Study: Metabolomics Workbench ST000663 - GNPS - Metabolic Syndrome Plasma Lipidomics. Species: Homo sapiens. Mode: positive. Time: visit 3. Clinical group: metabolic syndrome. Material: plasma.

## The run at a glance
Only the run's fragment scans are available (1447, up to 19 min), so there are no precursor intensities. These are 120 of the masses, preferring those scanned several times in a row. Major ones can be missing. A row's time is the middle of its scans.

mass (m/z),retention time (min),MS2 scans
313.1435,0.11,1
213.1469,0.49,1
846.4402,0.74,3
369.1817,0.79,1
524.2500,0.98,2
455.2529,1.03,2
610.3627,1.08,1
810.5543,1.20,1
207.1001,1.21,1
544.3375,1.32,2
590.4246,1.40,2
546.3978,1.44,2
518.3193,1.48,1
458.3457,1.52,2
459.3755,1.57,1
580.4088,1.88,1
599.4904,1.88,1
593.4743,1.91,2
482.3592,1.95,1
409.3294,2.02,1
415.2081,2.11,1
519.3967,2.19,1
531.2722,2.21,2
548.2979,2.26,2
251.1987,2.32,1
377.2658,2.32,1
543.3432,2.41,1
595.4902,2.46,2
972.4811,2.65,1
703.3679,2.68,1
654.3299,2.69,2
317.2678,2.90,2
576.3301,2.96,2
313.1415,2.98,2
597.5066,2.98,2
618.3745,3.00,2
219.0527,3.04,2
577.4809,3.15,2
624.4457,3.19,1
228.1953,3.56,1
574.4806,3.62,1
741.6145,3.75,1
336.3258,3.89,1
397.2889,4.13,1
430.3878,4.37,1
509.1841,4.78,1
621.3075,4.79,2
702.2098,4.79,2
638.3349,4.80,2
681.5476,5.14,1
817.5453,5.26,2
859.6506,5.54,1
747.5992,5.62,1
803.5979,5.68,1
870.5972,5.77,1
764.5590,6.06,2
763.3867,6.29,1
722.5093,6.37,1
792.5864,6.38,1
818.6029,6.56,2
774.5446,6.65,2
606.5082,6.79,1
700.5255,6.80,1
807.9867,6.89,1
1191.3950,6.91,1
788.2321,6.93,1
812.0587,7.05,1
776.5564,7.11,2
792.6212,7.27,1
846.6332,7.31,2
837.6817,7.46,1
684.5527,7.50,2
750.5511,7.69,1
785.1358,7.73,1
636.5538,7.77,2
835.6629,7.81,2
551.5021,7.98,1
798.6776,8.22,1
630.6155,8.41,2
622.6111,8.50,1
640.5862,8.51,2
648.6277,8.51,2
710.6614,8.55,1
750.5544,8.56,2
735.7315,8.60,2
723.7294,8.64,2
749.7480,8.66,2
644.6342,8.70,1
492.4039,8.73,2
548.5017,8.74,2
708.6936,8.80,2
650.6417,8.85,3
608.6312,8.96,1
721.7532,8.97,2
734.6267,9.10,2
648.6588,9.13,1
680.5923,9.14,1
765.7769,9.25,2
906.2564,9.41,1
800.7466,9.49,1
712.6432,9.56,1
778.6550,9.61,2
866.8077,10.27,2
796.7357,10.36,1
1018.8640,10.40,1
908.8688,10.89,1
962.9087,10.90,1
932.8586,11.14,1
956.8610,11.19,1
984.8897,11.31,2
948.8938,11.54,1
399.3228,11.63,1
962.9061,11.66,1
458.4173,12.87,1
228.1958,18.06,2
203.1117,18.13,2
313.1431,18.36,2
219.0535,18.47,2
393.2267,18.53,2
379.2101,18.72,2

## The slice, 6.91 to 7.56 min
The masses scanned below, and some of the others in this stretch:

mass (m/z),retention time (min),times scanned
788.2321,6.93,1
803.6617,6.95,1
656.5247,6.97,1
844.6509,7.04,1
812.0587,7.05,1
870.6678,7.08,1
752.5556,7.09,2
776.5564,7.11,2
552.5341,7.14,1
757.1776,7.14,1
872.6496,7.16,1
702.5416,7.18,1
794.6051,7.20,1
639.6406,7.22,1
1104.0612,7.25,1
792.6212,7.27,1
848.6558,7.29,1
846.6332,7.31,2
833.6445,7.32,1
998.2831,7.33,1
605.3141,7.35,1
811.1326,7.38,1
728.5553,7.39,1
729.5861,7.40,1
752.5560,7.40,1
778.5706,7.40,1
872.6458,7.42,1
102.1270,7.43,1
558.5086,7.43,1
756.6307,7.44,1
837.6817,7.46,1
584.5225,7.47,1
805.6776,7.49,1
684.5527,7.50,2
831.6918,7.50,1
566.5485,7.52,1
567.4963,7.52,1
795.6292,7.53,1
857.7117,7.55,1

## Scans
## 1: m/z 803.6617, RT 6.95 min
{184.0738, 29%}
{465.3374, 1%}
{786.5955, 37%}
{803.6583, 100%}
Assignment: Best ion formula, uncertain: C45H92N2O7P+.

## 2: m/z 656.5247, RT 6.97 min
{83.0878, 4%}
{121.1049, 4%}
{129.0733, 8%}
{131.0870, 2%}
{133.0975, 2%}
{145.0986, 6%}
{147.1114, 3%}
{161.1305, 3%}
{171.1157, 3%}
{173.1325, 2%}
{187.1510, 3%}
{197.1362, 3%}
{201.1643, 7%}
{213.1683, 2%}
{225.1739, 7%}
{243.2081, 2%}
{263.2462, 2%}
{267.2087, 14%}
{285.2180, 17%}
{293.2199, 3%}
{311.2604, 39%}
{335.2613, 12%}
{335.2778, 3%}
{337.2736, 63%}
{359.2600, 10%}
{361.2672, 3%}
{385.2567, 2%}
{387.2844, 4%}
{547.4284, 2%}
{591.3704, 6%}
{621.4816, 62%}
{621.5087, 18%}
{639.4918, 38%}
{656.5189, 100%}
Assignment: Assigned ions: 337.2736 C21H37O3+, 335.2778 C18H39O5+, 201.1643 C15H21+, 171.1157 C13H15+. Formula only (level 4): ion C41H70NO5+; adduct uncertain.

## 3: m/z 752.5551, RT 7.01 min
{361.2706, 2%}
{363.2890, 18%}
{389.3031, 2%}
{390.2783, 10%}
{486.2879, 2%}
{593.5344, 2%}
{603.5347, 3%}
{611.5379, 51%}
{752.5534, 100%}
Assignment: Peaks explained: 611.5379 C41H71O3+, 363.2890 C23H39O3+. Likely formula C43H78NO7P ([M+H]+, ion C43H79NO7P+).

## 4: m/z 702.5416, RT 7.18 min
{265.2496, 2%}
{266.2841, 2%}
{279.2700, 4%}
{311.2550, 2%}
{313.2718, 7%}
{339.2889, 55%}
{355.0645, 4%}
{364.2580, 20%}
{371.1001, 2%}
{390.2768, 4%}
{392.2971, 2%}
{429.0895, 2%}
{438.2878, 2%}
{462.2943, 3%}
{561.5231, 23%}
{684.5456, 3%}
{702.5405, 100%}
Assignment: Assigned product ions: 561.5231 C37H69O3+, 339.2889 C21H39O3+. Ion formula C39H77NO7P+; adduct and structure open.

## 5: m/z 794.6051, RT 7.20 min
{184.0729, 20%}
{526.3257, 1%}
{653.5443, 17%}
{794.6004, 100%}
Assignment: Likely formula C46H84NO7P ([M+H]+, ion C46H85NO7P+).

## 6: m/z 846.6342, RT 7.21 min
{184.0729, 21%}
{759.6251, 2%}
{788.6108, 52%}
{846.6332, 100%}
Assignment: A weak lead: PC O-42:7, C50H88NO7P, [M+H]+. A better scan would help confirm this.

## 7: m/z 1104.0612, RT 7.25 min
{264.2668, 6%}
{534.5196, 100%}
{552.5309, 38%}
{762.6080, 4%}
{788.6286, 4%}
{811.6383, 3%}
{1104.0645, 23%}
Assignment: Best ion formula, uncertain: C70H139N2O6+. Some main peaks are unassigned, so the spectrum may be mixed.

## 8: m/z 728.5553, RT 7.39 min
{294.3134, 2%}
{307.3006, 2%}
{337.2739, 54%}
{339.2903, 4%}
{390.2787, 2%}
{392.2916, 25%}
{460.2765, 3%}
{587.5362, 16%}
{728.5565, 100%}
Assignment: Mass differences fit C2H8NO4P to 587.5362. Assigned ions: 587.5362 C39H71O3+, 392.2916 C20H43NO4P+, 337.2739 C21H37O3+. A weak lead: PE O-36:3, C41H78NO7P, [M+H]+.

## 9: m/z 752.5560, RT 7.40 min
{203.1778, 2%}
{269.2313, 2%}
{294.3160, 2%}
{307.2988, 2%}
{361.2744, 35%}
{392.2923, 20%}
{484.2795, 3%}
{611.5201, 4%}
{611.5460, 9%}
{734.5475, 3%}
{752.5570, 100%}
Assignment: Assigned ions: 734.5475 C43H77NO6P+, 484.2795 C25H43NO6P+, 361.2744 C23H37O3+, 294.3160 C20H40N+. Ion formula C43H79NO7P+; adduct and structure open.

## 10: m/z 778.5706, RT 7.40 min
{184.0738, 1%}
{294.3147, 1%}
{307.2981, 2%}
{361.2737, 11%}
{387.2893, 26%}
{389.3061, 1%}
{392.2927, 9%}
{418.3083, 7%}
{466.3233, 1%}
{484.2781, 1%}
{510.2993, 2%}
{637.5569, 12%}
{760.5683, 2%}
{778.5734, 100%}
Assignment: Mass differences fit C2H8NO4P to 637.5569. A weak lead: PE O-40:6, C45H80NO7P, [M+H]+.

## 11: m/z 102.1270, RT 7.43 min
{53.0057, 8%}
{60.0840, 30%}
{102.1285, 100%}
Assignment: Best ion formula, uncertain: C6H16N+. May be an in-source fragment.

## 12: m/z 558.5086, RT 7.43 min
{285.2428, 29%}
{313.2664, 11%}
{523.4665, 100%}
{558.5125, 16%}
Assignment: Ion formula C33H68NO5+; adduct and structure open. A better scan would help confirm this.

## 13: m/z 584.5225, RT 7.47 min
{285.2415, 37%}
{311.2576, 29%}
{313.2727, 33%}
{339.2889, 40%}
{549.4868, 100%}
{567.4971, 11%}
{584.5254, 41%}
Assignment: Assigned ions: 567.4971 C35H67O5+, 549.4868 C35H65O4+, 339.2889 C21H39O3+, 313.2727 C19H37O3+, 311.2576 C19H35O3+, 285.2415 C17H33O3+. [M+NH4]+ of DG 32:1, C35H66O5 (rule-based lipid annotation).

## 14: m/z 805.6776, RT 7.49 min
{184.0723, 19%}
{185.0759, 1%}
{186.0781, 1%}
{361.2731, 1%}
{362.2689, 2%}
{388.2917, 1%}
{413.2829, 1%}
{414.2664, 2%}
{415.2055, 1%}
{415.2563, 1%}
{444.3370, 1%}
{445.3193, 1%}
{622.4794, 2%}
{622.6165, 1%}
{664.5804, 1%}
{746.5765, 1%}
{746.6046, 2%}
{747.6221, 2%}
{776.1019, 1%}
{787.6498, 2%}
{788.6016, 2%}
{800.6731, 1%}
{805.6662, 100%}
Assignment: Mass differences fit C3H9N to 746.6046. A weak lead: PC O-37:1, C45H90NO7P, [M+NH4]+.

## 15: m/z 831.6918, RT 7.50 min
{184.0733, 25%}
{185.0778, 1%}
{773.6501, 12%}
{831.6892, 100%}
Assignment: Likely formula C47H95N2O7P ([M+H]+, ion C47H96N2O7P+). A better scan would help confirm this.

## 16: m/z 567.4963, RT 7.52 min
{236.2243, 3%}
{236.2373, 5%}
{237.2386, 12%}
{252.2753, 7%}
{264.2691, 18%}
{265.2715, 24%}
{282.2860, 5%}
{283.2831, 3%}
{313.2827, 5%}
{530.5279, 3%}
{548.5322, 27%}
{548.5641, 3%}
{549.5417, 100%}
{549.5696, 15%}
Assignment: Comes out with scan 13, and the two masses fit one molecule, C35H66O5, as [M+NH4]+ there and [M+H]+ here. That would make the ion C35H67O5+.

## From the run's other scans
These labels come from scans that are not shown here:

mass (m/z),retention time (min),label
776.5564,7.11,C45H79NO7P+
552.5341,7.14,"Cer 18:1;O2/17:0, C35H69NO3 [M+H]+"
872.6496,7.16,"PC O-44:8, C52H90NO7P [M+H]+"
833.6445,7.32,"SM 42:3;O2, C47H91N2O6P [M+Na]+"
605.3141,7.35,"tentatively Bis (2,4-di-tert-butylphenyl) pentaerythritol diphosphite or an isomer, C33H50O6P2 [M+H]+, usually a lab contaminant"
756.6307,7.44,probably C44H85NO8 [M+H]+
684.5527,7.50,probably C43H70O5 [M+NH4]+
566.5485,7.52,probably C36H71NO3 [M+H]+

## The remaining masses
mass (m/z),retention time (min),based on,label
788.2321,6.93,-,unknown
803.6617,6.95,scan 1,tentatively C45H92N2O7P+
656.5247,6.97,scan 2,C41H70NO5+
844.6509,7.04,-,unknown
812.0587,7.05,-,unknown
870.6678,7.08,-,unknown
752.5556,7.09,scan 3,probably C43H78NO7P [M+H]+
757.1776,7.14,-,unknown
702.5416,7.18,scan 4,C39H77NO7P+
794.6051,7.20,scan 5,probably C46H84NO7P [M+H]+
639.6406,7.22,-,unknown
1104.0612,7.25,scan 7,tentatively C70H139N2O6+ (the spectrum may be mixed)
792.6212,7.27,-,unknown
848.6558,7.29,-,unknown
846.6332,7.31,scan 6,"tentatively PC O-42:7, C50H88NO7P [M+H]+"
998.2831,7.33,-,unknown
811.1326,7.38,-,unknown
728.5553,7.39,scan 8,"tentatively PE O-36:3, C41H78NO7P [M+H]+"
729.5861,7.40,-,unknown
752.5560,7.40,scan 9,C43H79NO7P+
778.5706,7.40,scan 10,"tentatively PE O-40:6, C45H80NO7P [M+H]+"
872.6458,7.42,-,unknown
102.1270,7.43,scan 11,tentatively C6H16N+
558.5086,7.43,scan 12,probably C33H68NO5+
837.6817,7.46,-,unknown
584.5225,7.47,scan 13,"DG 32:1, C35H66O5 [M+NH4]+"
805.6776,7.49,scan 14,"tentatively PC O-37:1, C45H90NO7P [M+NH4]+"
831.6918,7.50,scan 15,probably C47H95N2O7P [M+H]+
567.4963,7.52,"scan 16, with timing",probably [M+H]+ of the molecule that gives 584.5225 (DG 32:1)
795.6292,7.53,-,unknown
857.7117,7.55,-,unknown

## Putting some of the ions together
- At 7.47 min, 2 masses probably come from one molecule, DG 32:1 (C35H66O5): 584.5225 [M+NH4]+ and 567.4963 [M+H]+.